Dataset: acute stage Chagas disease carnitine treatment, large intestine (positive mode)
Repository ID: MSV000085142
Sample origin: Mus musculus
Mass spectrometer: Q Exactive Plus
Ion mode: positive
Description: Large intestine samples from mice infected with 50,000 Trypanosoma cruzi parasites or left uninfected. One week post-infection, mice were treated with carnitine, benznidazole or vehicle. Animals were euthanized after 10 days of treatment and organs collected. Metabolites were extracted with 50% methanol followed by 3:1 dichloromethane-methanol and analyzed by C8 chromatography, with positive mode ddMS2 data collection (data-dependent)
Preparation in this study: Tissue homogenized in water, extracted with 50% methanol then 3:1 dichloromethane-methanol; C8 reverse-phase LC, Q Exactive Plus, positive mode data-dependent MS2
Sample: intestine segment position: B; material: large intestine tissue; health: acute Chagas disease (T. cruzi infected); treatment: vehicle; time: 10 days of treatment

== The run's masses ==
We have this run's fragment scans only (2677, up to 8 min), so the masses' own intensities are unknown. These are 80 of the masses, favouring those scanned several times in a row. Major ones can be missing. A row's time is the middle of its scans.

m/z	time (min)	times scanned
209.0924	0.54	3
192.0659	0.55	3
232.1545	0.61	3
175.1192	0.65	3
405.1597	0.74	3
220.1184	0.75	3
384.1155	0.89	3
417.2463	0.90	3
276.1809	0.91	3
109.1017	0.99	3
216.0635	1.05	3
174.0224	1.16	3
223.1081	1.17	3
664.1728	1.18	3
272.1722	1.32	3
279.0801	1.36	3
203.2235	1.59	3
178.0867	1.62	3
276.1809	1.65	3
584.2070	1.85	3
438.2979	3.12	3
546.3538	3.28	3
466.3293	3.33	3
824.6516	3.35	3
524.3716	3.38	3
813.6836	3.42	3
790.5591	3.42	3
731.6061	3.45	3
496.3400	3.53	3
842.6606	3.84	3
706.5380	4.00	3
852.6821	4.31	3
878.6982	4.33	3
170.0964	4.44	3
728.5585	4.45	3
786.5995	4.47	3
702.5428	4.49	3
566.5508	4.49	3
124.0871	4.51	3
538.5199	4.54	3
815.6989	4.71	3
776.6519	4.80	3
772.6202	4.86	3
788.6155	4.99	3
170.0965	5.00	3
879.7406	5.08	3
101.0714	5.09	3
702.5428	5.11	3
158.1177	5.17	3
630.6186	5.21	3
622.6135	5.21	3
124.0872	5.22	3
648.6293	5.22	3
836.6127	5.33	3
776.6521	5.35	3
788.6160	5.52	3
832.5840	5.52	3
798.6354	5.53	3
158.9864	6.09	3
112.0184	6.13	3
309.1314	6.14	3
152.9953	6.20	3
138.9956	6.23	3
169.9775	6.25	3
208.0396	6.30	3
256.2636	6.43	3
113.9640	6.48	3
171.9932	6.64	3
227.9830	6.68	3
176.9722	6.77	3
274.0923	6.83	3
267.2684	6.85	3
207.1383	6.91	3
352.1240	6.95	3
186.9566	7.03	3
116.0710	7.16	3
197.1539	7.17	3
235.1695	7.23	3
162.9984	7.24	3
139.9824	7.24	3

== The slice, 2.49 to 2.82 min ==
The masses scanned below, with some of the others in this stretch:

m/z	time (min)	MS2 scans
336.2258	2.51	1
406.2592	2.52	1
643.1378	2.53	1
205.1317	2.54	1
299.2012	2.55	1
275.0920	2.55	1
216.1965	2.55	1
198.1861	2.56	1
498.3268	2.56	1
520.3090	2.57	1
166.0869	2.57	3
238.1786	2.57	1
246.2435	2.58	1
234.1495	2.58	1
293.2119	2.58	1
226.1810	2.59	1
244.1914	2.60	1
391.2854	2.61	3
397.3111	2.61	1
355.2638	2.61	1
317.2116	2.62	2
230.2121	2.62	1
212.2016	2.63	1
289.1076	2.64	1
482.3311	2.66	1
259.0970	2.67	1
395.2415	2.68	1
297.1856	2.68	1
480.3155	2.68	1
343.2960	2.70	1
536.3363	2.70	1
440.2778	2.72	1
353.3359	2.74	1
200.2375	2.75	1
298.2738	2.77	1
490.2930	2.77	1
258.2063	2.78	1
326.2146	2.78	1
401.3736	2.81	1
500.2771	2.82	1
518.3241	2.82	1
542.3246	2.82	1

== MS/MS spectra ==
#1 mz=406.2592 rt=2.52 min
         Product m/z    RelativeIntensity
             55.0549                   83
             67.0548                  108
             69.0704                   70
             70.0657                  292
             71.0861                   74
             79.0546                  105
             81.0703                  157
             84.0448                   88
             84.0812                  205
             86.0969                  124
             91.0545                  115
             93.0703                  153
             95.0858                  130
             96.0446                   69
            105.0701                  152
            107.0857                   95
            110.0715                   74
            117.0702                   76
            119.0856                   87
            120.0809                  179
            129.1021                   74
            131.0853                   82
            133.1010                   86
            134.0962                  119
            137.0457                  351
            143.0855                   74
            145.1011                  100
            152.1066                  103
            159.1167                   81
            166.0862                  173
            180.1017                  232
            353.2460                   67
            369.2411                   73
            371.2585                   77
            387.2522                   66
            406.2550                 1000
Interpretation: Low-mass fragments fit 159.1167 C12H15+, 145.1011 C11H13+, 143.0855 C11H11+, 134.0962 C9H12N+, 133.1010 C10H13+, 131.0853 C10H11+, 120.0809 C8H10N+, 119.0856 C9H11+, 117.0702 C9H9+, 110.0715 C5H8N3+, 107.0857 C8H11+, 105.0701 C8H9+, 96.0446 C5H6NO+, 95.0858 C7H11+, 93.0703 C7H9+, 91.0545 C7H7+, 86.0969 C5H12N+, 84.0812 C5H10N+, 84.0448 C4H6NO+, 81.0703 C6H9+, 79.0546 C6H7+, 71.0861 C5H11+, 70.0657 C4H8N+, 69.0704 C5H9+, 67.0548 C5H7+, 55.0549 C4H7+.

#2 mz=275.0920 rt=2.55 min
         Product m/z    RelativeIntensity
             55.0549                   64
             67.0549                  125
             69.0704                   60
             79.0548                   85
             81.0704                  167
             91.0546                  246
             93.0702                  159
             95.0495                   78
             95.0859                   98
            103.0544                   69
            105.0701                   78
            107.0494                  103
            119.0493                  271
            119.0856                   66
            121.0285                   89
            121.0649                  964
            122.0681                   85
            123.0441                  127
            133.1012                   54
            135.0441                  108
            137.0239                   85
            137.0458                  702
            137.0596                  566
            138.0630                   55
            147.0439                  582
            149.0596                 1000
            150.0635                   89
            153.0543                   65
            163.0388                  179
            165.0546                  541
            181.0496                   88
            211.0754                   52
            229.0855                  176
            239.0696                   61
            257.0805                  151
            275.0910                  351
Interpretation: C15H15O5+; most likely C15H14O5 as [M+H]+. No structure assigned.
Structure candidates for C15H14O5 [M+H]+, most likely first: 18% 3'-Hydroxy-O-desmethylangolensin, CC(C(=O)c1ccc(O)c(O)c1O)c1ccc(O)cc1 | 17% 5'-Hydroxy-O-desmethylangolensin, CC(C(=O)c1cc(O)c(O)cc1O)c1ccc(O)cc1 | 5% 6'-Hydroxy-O-desmethylangolensin, CC(C(=O)c1c(O)cc(O)cc1O)c1ccc(O)cc1 | 4% 2,5-dihydroxy-4-[1-(4-hydroxyphenyl)ethyl]benzoic acid, CC(c1ccc(O)cc1)c1cc(O)c(C(=O)O)cc1O | 56% other
Annotated peaks: m/z 275.0910 C15H15O5+ precursor | m/z 257.0805 C15H13O4+ | m/z 239.0696 C15H11O3+ | m/z 229.0855 C14H13O3+ | m/z 211.0754 C14H11O2+ | m/z 181.0496 C9H9O4+ | m/z 165.0546 C9H9O3+ | m/z 163.0388 C9H7O3+ | m/z 153.0543 C8H9O3+ | m/z 149.0596 C9H9O2+ | m/z 147.0439 C9H7O2+ | m/z 137.0596 C8H9O2+ | m/z 137.0239 C7H5O3+ | m/z 135.0441 C8H7O2+ | m/z 123.0441 C7H7O2+ | m/z 121.0649 C8H9O+ | m/z 121.0285 C7H5O2+ | m/z 119.0856 C9H11+ | m/z 119.0493 C8H7O+ | m/z 107.0494 C7H7O+ | m/z 105.0701 C8H9+ | m/z 103.0544 C8H7+ | m/z 95.0859 C7H11+ | m/z 95.0495 C6H7O+ | m/z 93.0702 C7H9+ | m/z 91.0546 C7H7+ | m/z 81.0704 C6H9+ | m/z 79.0548 C6H7+ | m/z 69.0704 C5H9+ | m/z 67.0549 C5H7+ | m/z 55.0549 C4H7+

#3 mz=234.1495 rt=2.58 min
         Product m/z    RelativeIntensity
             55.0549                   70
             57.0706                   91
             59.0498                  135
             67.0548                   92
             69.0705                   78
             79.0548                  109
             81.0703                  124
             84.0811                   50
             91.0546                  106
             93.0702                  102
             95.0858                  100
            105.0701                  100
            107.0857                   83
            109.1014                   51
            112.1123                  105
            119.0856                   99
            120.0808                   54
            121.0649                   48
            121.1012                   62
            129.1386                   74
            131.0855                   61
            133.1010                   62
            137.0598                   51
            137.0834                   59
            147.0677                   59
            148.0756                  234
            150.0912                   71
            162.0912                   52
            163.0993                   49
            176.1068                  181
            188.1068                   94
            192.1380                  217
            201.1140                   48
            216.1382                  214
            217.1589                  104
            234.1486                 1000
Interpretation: The ion is C14H20NO2+.
Annotated peaks: m/z 234.1486 C14H20NO2+ precursor | m/z 216.1382 C14H18NO+ | m/z 192.1380 C12H18NO+ | m/z 188.1068 C12H14NO+ | m/z 176.1068 C11H14NO+ | m/z 163.0993 C10H13NO+• | m/z 162.0912 C10H12NO+ | m/z 150.0912 C9H12NO+ | m/z 148.0756 C9H10NO+ | m/z 147.0677 C9H9NO+• | m/z 137.0834 C8H11NO+• | m/z 137.0598 C8H9O2+ | m/z 133.1010 C10H13+ | m/z 131.0855 C10H11+ | m/z 121.1012 C9H13+ | m/z 121.0649 C8H9O+ | m/z 120.0808 C8H10N+ | m/z 119.0856 C9H11+ | m/z 112.1123 C7H14N+ | m/z 109.1014 C8H13+ | m/z 107.0857 C8H11+ | m/z 105.0701 C8H9+ | m/z 95.0858 C7H11+ | m/z 93.0702 C7H9+ | m/z 91.0546 C7H7+ | m/z 84.0811 C5H10N+ | m/z 81.0703 C6H9+ | m/z 79.0548 C6H7+ | m/z 69.0705 C5H9+ | m/z 67.0548 C5H7+ | m/z 59.0498 C3H7O+ | m/z 57.0706 C4H9+ | m/z 55.0549 C4H7+

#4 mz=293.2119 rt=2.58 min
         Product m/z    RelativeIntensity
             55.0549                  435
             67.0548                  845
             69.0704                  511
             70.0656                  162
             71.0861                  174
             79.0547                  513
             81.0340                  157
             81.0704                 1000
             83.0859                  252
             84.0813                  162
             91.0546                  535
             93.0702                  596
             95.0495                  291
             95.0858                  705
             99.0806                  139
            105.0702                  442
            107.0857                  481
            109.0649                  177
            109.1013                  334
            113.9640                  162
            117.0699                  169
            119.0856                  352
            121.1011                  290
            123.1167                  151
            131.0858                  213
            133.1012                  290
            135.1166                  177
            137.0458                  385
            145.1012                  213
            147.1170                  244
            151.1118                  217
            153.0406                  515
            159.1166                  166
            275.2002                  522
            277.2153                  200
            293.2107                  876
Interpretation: The ion is best explained as C18H29O3+.
Annotated peaks: m/z 293.2107 C18H29O3+ precursor | m/z 275.2002 C18H27O2+ | m/z 159.1166 C12H15+ | m/z 151.1118 C10H15O+ | m/z 147.1170 C11H15+ | m/z 145.1012 C11H13+ | m/z 135.1166 C10H15+ | m/z 133.1012 C10H13+ | m/z 131.0858 C10H11+ | m/z 123.1167 C9H15+ | m/z 121.1011 C9H13+ | m/z 119.0856 C9H11+ | m/z 117.0699 C9H9+ | m/z 109.1013 C8H13+ | m/z 109.0649 C7H9O+ | m/z 107.0857 C8H11+ | m/z 105.0702 C8H9+ | m/z 99.0806 C6H11O+ | m/z 95.0858 C7H11+ | m/z 95.0495 C6H7O+ | m/z 93.0702 C7H9+ | m/z 91.0546 C7H7+ | m/z 83.0859 C6H11+ | m/z 81.0704 C6H9+ | m/z 81.0340 C5H5O+ | m/z 79.0547 C6H7+ | m/z 71.0861 C5H11+ | m/z 69.0704 C5H9+ | m/z 67.0548 C5H7+ | m/z 55.0549 C4H7+

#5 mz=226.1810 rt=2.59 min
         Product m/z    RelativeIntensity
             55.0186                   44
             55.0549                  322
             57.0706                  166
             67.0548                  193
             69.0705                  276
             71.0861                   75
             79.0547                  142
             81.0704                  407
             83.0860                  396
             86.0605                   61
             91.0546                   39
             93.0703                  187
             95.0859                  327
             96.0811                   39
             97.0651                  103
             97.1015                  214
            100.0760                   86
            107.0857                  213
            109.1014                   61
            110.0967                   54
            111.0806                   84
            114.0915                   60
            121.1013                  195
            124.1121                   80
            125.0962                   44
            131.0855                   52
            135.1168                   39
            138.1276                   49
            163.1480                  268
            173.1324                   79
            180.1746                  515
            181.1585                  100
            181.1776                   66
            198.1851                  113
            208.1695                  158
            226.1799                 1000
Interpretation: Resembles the [M+H-H2O]+ spectrum of FA 13:1;O2 (m/z 227.1642); the precursor differs by +HN -O. Ion formula C13H24NO2+. Most simply O replaced by NH (such as acid to amide), position undetermined. The scaffold is a hypothesis.
Annotated peaks: m/z 226.1799 C13H24NO2+ precursor | m/z 181.1585 C12H21O+ | m/z 180.1746 C12H22N+ | m/z 163.1480 C12H19+ | m/z 138.1276 C9H16N+ | m/z 135.1168 C10H15+ | m/z 125.0962 C8H13O+ | m/z 124.1121 C8H14N+ | m/z 121.1013 C9H13+ | m/z 114.0915 C6H12NO+ | m/z 111.0806 C7H11O+ | m/z 110.0967 C7H12N+ | m/z 109.1014 C8H13+ | m/z 107.0857 C8H11+ | m/z 100.0760 C5H10NO+ | m/z 97.1015 C7H13+ | m/z 97.0651 C6H9O+ | m/z 96.0811 C6H10N+ | m/z 95.0859 C7H11+ | m/z 93.0703 C7H9+ | m/z 83.0860 C6H11+ | m/z 81.0704 C6H9+ | m/z 79.0547 C6H7+ | m/z 71.0861 C5H11+ | m/z 69.0705 C5H9+ | m/z 67.0548 C5H7+ | m/z 57.0706 C4H9+ | m/z 55.0549 C4H7+ | m/z 55.0186 C3H3O+

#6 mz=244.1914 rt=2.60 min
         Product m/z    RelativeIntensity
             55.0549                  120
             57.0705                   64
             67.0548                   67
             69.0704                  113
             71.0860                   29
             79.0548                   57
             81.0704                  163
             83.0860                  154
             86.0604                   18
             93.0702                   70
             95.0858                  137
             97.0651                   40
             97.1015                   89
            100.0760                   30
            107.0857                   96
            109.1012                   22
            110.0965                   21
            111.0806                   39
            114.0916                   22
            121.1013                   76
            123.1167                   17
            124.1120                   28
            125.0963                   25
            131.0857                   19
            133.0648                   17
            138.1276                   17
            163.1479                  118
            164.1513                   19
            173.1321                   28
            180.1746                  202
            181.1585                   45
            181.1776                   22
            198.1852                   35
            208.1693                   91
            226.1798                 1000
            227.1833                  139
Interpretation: C13H26NO3+; most likely C13H25NO3 as [M+H]+. No structure assigned. Class: Fatty Acyls.
Structure candidates for C13H25NO3 [M+H]+, most likely first: 21% 13-amino-13-oxotridecanoic acid, NC(=O)CCCCCCCCCCCC(=O)O (in silico) | 79% other
Annotated peaks: m/z 226.1798 C13H24NO2+ | m/z 208.1693 C13H22NO+ | m/z 181.1585 C12H21O+ | m/z 180.1746 C12H22N+ | m/z 163.1479 C12H19+ | m/z 121.1013 C9H13+ | m/z 107.0857 C8H11+ | m/z 97.1015 C7H13+ | m/z 97.0651 C6H9O+ | m/z 95.0858 C7H11+ | m/z 93.0702 C7H9+ | m/z 83.0860 C6H11+ | m/z 81.0704 C6H9+ | m/z 79.0548 C6H7+ | m/z 69.0704 C5H9+ | m/z 67.0548 C5H7+ | m/z 57.0705 C4H9+ | m/z 55.0549 C4H7+

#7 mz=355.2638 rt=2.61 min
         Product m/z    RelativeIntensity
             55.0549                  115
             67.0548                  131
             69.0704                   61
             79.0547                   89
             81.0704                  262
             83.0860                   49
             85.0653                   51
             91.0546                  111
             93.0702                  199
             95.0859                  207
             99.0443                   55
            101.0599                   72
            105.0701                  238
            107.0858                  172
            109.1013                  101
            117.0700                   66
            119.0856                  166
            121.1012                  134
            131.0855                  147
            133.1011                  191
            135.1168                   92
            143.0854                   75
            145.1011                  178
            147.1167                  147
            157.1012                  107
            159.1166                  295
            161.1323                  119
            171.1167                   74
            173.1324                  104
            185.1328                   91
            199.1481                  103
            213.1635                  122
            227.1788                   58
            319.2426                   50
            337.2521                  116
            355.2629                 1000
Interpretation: The ion is C24H35O2+. Class: Steroids and steroid derivatives. May be an in-source fragment.
Annotated peaks: m/z 355.2629 C24H35O2+ precursor | m/z 337.2521 C24H33O+ | m/z 319.2426 C24H31+ | m/z 227.1788 C17H23+ | m/z 213.1635 C16H21+ | m/z 199.1481 C15H19+ | m/z 185.1328 C14H17+ | m/z 173.1324 C13H17+ | m/z 171.1167 C13H15+ | m/z 161.1323 C12H17+ | m/z 159.1166 C12H15+ | m/z 157.1012 C12H13+ | m/z 147.1167 C11H15+ | m/z 145.1011 C11H13+ | m/z 143.0854 C11H11+ | m/z 135.1168 C10H15+ | m/z 133.1011 C10H13+ | m/z 131.0855 C10H11+ | m/z 121.1012 C9H13+ | m/z 119.0856 C9H11+ | m/z 117.0700 C9H9+ | m/z 109.1013 C8H13+ | m/z 107.0858 C8H11+ | m/z 105.0701 C8H9+ | m/z 101.0599 C5H9O2+ | m/z 99.0443 C5H7O2+ | m/z 95.0859 C7H11+ | m/z 93.0702 C7H9+ | m/z 91.0546 C7H7+ | m/z 85.0653 C5H9O+ | m/z 83.0860 C6H11+ | m/z 81.0704 C6H9+ | m/z 79.0547 C6H7+ | m/z 69.0704 C5H9+ | m/z 67.0548 C5H7+ | m/z 55.0549 C4H7+

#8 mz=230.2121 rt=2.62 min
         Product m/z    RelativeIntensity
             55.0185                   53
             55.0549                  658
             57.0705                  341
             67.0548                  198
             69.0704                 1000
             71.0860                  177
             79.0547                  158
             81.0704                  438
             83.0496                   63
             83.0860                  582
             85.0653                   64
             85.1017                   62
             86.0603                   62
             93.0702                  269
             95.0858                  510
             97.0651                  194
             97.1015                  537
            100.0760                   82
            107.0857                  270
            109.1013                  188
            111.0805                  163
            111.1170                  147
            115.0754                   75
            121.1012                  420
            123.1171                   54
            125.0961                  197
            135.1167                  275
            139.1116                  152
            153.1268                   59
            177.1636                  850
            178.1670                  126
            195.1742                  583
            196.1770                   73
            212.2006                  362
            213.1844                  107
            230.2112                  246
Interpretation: C13H28NO2+; most likely C13H27NO2 as [M+H]+. No structure assigned. Class: Fatty Acyls.
Structure candidates for C13H27NO2 [M+H]+, most likely first: 7% NC(=O)CCCCCCCCCCCCO (in silico) | 5% 13-amino-tridecanoic acid, NCCCCCCCCCCCCC(=O)O | 5% 12-aminotridecanoic acid, CC(N)CCCCCCCCCCC(=O)O | 83% other
Annotated peaks: m/z 230.2112 C13H28NO2+ precursor | m/z 213.1844 C13H25O2+ | m/z 212.2006 C13H26NO+ | m/z 195.1742 C13H23O+ | m/z 177.1636 C13H21+ | m/z 153.1268 C10H17O+ | m/z 135.1167 C10H15+ | m/z 125.0961 C8H13O+ | m/z 123.1171 C9H15+ | m/z 121.1012 C9H13+ | m/z 115.0754 C6H11O2+ | m/z 111.1170 C8H15+ | m/z 111.0805 C7H11O+ | m/z 109.1013 C8H13+ | m/z 107.0857 C8H11+ | m/z 100.0760 C5H10NO+ | m/z 97.1015 C7H13+ | m/z 97.0651 C6H9O+ | m/z 95.0858 C7H11+ | m/z 93.0702 C7H9+ | m/z 86.0603 C4H8NO+ | m/z 85.1017 C6H13+ | m/z 85.0653 C5H9O+ | m/z 83.0860 C6H11+ | m/z 83.0496 C5H7O+ | m/z 81.0704 C6H9+ | m/z 79.0547 C6H7+ | m/z 71.0860 C5H11+ | m/z 69.0704 C5H9+ | m/z 67.0548 C5H7+ | m/z 57.0705 C4H9+ | m/z 55.0549 C4H7+ | m/z 55.0185 C3H3O+

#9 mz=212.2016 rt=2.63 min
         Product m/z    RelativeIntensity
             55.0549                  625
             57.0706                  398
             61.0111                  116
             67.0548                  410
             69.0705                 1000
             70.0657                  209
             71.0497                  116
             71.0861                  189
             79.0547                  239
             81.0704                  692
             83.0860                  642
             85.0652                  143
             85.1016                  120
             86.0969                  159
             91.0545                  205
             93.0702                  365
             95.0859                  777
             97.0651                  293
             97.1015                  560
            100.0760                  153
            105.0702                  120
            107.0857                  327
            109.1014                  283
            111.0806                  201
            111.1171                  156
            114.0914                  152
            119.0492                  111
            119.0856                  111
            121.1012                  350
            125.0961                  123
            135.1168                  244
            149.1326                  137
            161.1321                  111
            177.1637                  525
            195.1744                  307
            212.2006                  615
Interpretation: Comes out with scan 8, and the two masses fit one molecule, C13H27NO2, as [M+H]+ there and [M+H-H2O]+ here. So this ion is probably C13H26NO+.
Annotated peaks: m/z 212.2006 C13H26NO+ precursor | m/z 195.1744 C13H23O+ | m/z 177.1637 C13H21+ | m/z 149.1326 C11H17+ | m/z 135.1168 C10H15+ | m/z 125.0961 C8H13O+ | m/z 114.0914 C6H12NO+ | m/z 111.1171 C8H15+ | m/z 111.0806 C7H11O+ | m/z 109.1014 C8H13+ | m/z 107.0857 C8H11+ | m/z 105.0702 C8H9+ | m/z 100.0760 C5H10NO+ | m/z 97.1015 C7H13+ | m/z 97.0651 C6H9O+ | m/z 95.0859 C7H11+ | m/z 93.0702 C7H9+ | m/z 91.0545 C7H7+ | m/z 86.0969 C5H12N+ | m/z 85.1016 C6H13+ | m/z 85.0652 C5H9O+ | m/z 83.0860 C6H11+ | m/z 81.0704 C6H9+ | m/z 79.0547 C6H7+ | m/z 71.0861 C5H11+ | m/z 71.0497 C4H7O+ | m/z 70.0657 C4H8N+ | m/z 69.0705 C5H9+ | m/z 67.0548 C5H7+ | m/z 57.0706 C4H9+ | m/z 55.0549 C4H7+

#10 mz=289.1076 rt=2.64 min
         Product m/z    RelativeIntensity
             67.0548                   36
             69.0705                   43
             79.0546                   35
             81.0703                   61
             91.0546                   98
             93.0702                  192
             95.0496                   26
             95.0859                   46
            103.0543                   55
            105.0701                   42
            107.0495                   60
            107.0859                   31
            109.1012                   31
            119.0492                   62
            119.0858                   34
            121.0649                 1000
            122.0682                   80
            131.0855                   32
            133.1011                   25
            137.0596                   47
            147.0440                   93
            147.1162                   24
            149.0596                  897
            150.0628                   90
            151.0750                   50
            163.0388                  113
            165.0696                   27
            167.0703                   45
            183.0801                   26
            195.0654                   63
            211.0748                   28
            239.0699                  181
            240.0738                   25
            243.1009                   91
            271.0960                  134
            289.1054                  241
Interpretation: C16H17O5+; most likely C16H16O5 as [M+H]+. No structure assigned.
Annotated peaks: m/z 289.1054 C16H17O5+ precursor | m/z 271.0960 C16H15O4+ | m/z 243.1009 C15H15O3+ | m/z 239.0699 C15H11O3+ | m/z 195.0654 C10H11O4+ | m/z 167.0703 C9H11O3+ | m/z 163.0388 C9H7O3+ | m/z 151.0750 C9H11O2+ | m/z 149.0596 C9H9O2+ | m/z 147.0440 C9H7O2+ | m/z 137.0596 C8H9O2+ | m/z 121.0649 C8H9O+ | m/z 119.0492 C8H7O+ | m/z 107.0495 C7H7O+ | m/z 105.0701 C8H9+ | m/z 103.0543 C8H7+ | m/z 95.0859 C7H11+ | m/z 93.0702 C7H9+ | m/z 91.0546 C7H7+ | m/z 81.0703 C6H9+ | m/z 69.0705 C5H9+

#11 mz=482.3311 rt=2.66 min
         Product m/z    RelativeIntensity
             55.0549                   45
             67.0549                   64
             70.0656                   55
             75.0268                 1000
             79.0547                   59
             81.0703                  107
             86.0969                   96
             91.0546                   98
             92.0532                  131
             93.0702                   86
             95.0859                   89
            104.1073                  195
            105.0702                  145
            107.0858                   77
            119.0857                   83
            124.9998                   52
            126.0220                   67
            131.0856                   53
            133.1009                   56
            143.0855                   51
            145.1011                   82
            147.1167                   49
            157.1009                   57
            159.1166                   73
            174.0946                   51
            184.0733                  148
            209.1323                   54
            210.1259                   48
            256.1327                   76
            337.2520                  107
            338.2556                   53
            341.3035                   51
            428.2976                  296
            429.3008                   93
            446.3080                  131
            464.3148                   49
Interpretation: C27H48NO4S+; most likely C27H47NO4S as [M+H]+. No structure assigned. Class: Steroids and steroid derivatives.
Structure candidates for C27H47NO4S [M+H]+, most likely first: 45% CSCCNC(=O)CCC(C)C1CCC2C3C(O)CC4CC(O)CCC4(C)C3CC(O)C12C | 14% CSCCNC(=O)CCC(C)C1CCC2C3C(O)C(O)C4CC(O)CCC4(C)C3CCC12C | 3% CSCCNC(=O)CCC(C)C1C(O)CC2C3C(O)CC4CC(O)CCC4(C)C3CCC21C (in silico) | 38% other
Annotated peaks: m/z 446.3080 C27H44NO2S+ | m/z 428.2976 C27H42NOS+ | m/z 337.2520 C24H33O+ | m/z 256.1327 C16H18NO2+ | m/z 209.1323 C16H17+ | m/z 174.0946 C8H16NOS+ | m/z 159.1166 C12H15+ | m/z 157.1009 C12H13+ | m/z 147.1167 C11H15+ | m/z 145.1011 C11H13+ | m/z 143.0855 C11H11+ | m/z 133.1009 C10H13+ | m/z 131.0856 C10H11+ | m/z 126.0220 C2H8NO3S+ | m/z 119.0857 C9H11+ | m/z 107.0858 C8H11+ | m/z 105.0702 C8H9+ | m/z 104.1073 C5H14NO+ | m/z 95.0859 C7H11+ | m/z 93.0702 C7H9+ | m/z 92.0532 C3H10NS+ | m/z 91.0546 C7H7+ | m/z 86.0969 C5H12N+ | m/z 81.0703 C6H9+ | m/z 79.0547 C6H7+ | m/z 75.0268 C3H7S+ | m/z 70.0656 C4H8N+ | m/z 67.0549 C5H7+ | m/z 55.0549 C4H7+

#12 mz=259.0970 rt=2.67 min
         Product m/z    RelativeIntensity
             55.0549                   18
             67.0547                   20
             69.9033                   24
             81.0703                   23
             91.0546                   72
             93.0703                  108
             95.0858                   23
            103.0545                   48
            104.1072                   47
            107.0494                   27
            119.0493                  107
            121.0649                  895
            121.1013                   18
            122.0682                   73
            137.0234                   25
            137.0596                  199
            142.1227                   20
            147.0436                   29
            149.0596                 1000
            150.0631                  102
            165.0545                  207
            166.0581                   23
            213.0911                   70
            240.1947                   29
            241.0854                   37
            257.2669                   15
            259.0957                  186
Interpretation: The ion is C15H15O4+. Class: Stilbenes.
Annotated peaks: m/z 259.0957 C15H15O4+ precursor | m/z 213.0911 C14H13O2+ | m/z 165.0545 C9H9O3+ | m/z 149.0596 C9H9O2+ | m/z 137.0596 C8H9O2+ | m/z 121.0649 C8H9O+ | m/z 119.0493 C8H7O+ | m/z 103.0545 C8H7+ | m/z 93.0703 C7H9+ | m/z 91.0546 C7H7+

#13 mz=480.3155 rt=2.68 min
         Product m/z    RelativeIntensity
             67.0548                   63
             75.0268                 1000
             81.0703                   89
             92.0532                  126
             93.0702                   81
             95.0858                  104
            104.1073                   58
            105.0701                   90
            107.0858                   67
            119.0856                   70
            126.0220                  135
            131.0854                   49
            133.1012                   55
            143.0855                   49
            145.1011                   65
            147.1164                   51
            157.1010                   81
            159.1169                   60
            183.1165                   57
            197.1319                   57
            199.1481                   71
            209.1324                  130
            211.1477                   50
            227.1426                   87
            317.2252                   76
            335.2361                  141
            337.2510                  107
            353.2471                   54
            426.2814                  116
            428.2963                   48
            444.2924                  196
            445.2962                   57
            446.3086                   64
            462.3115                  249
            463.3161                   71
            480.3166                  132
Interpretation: Level 3: related to the [M+H]+ ion of a known compound, CSCCNC1CCC2(C)C(C1)CC(O)C1C2CC(O)C2(C)C(C(C)CCC(=O)O)CCC12, with -H2 (-2.0157 Da). So [M+H]+ of C27H45NO4S. The link is tentative.
Annotated peaks: m/z 480.3166 C27H46NO4S+ precursor | m/z 444.2924 C27H42NO2S+ | m/z 353.2471 C24H33O2+ | m/z 335.2361 C24H31O+ | m/z 227.1426 C16H19O+ | m/z 211.1477 C16H19+ | m/z 209.1324 C16H17+ | m/z 199.1481 C15H19+ | m/z 197.1319 C15H17+ | m/z 183.1165 C14H15+ | m/z 159.1169 C12H15+ | m/z 157.1010 C12H13+ | m/z 147.1164 C11H15+ | m/z 145.1011 C11H13+ | m/z 143.0855 C11H11+ | m/z 133.1012 C10H13+ | m/z 131.0854 C10H11+ | m/z 119.0856 C9H11+ | m/z 107.0858 C8H11+ | m/z 105.0701 C8H9+ | m/z 95.0858 C7H11+ | m/z 93.0702 C7H9+ | m/z 92.0532 C3H10NS+ | m/z 81.0703 C6H9+ | m/z 75.0268 C3H7S+ | m/z 67.0548 C5H7+

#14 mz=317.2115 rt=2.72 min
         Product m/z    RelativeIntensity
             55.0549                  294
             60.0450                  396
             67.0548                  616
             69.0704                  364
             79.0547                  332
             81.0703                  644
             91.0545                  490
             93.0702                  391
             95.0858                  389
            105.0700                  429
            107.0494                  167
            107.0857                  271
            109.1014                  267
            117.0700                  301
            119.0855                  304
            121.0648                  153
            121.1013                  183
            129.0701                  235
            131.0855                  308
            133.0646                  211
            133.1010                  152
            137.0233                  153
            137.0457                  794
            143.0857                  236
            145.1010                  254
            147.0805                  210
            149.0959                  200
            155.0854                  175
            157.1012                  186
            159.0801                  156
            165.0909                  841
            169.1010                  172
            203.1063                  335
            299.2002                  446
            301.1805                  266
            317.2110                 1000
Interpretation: The ion is C20H29O3+.
Annotated peaks: m/z 317.2110 C20H29O3+ precursor | m/z 301.1805 C19H25O3+ | m/z 299.2002 C20H27O2+ | m/z 203.1063 C13H15O2+ | m/z 169.1010 C13H13+ | m/z 165.0909 C10H13O2+ | m/z 159.0801 C11H11O+ | m/z 157.1012 C12H13+ | m/z 155.0854 C12H11+ | m/z 149.0959 C10H13O+ | m/z 147.0805 C10H11O+ | m/z 145.1010 C11H13+ | m/z 143.0857 C11H11+ | m/z 137.0233 C7H5O3+ | m/z 133.1010 C10H13+ | m/z 133.0646 C9H9O+ | m/z 131.0855 C10H11+ | m/z 129.0701 C10H9+ | m/z 121.1013 C9H13+ | m/z 121.0648 C8H9O+ | m/z 119.0855 C9H11+ | m/z 117.0700 C9H9+ | m/z 109.1014 C8H13+ | m/z 107.0857 C8H11+ | m/z 107.0494 C7H7O+ | m/z 105.0700 C8H9+ | m/z 95.0858 C7H11+ | m/z 93.0702 C7H9+ | m/z 91.0545 C7H7+ | m/z 81.0703 C6H9+ | m/z 79.0547 C6H7+ | m/z 69.0704 C5H9+ | m/z 67.0548 C5H7+ | m/z 55.0549 C4H7+

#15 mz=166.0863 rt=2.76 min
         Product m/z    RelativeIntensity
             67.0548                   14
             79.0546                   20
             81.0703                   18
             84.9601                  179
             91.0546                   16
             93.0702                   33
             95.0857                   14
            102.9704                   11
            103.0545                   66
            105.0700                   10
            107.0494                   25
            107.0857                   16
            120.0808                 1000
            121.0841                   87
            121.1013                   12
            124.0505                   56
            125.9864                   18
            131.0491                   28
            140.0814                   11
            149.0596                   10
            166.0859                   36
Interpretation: C9H11NO2, [M+H]+: Phenylalanine or an isomer (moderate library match). NC(Cc1ccccc1)C(=O)O.
Annotated peaks: m/z 166.0859 C9H12NO2+ precursor | m/z 131.0491 C9H7O+ | m/z 120.0808 C8H10N+ | m/z 107.0494 C7H7O+ | m/z 103.0545 C8H7+ | m/z 93.0702 C7H9+ | m/z 91.0546 C7H7+ | m/z 79.0546 C6H7+

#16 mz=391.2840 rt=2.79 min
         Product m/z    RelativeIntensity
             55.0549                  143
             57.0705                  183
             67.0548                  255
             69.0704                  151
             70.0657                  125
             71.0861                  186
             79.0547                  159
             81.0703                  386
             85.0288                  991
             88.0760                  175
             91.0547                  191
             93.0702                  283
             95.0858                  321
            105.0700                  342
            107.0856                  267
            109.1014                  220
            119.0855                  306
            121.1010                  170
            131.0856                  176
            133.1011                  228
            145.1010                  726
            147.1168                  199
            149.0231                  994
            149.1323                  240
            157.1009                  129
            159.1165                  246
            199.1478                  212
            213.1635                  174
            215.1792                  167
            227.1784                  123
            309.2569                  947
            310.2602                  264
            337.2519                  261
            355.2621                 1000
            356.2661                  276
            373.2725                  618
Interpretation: Level 4: C24H39O4+.
Annotated peaks: m/z 373.2725 C24H37O3+ | m/z 355.2621 C24H35O2+ | m/z 337.2519 C24H33O+ | m/z 309.2569 C23H33+ | m/z 215.1792 C16H23+ | m/z 213.1635 C16H21+ | m/z 199.1478 C15H19+ | m/z 159.1165 C12H15+ | m/z 157.1009 C12H13+ | m/z 149.1323 C11H17+ | m/z 149.0231 C8H5O3+ | m/z 147.1168 C11H15+ | m/z 145.1010 C11H13+ | m/z 133.1011 C10H13+ | m/z 131.0856 C10H11+ | m/z 121.1010 C9H13+ | m/z 119.0855 C9H11+ | m/z 109.1014 C8H13+ | m/z 107.0856 C8H11+ | m/z 105.0700 C8H9+ | m/z 95.0858 C7H11+ | m/z 93.0702 C7H9+ | m/z 91.0547 C7H7+ | m/z 85.0288 C4H5O2+ | m/z 81.0703 C6H9+ | m/z 79.0547 C6H7+ | m/z 71.0861 C5H11+ | m/z 69.0704 C5H9+ | m/z 67.0548 C5H7+ | m/z 57.0705 C4H9+ | m/z 55.0549 C4H7+

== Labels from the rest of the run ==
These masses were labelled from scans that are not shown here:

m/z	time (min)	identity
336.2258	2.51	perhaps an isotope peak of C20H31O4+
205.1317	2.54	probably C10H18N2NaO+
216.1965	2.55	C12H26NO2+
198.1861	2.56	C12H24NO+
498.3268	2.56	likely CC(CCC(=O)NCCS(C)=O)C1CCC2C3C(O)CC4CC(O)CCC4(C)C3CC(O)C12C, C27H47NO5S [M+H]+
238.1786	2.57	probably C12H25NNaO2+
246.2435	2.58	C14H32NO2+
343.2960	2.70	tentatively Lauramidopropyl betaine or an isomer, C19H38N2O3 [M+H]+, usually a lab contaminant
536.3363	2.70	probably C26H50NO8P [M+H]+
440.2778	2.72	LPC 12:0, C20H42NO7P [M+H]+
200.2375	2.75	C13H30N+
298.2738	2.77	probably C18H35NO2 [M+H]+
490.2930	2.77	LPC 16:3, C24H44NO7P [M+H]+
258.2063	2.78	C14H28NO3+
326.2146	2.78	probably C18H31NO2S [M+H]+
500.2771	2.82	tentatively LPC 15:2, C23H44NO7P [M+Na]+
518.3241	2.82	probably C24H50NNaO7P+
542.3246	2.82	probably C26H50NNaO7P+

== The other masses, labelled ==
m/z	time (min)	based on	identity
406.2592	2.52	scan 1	unknown
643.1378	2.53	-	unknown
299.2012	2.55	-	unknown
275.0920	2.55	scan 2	probably C15H14O5 [M+H]+
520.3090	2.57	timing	probably [M+Na]+ of the molecule that gives 498.3268 (C27H47NO5S)
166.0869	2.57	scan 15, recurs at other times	tentatively Phenylalanine or an isomer, C9H11NO2 [M+H]+ (perhaps background, or a peak's tail)
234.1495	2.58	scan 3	C14H20NO2+
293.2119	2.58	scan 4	C18H29O3+
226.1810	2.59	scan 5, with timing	probably [M+H-H2O]+ of the molecule that gives 244.1914 (C13H25NO3)
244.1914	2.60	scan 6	probably C13H25NO3 [M+H]+
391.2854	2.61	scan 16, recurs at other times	C24H39O4+ (perhaps background, or a peak's tail)
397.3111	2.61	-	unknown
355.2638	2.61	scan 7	C24H35O2+
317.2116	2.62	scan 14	C20H29O3+
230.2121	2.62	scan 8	probably C13H27NO2 [M+H]+
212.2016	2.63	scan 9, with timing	probably [M+H-H2O]+ of the molecule that gives 230.2121 (C13H27NO2)
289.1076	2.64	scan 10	probably C16H16O5 [M+H]+
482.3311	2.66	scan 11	probably C27H47NO4S [M+H]+
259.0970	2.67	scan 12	C15H15O4+
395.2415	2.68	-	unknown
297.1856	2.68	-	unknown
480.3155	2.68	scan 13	probably C27H45NO4S [M+H]+
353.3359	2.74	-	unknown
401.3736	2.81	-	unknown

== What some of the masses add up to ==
- At 2.56 min, 2 masses probably come from one molecule, likely CC(CCC(=O)NCCS(C)=O)C1CCC2C3C(O)CC4CC(O)CCC4(C)C3CC(O)C12C (C27H47NO5S): 498.3268 [M+H]+ and 520.3090 [M+Na]+.
- At 2.60 min, 2 masses probably come from one molecule, C13H25NO3: 244.1914 [M+H]+ and 226.1810 [M+H-H2O]+.
- At 2.62 min, 2 masses probably come from one molecule, C13H27NO2: 230.2121 [M+H]+ and 212.2016 [M+H-H2O]+.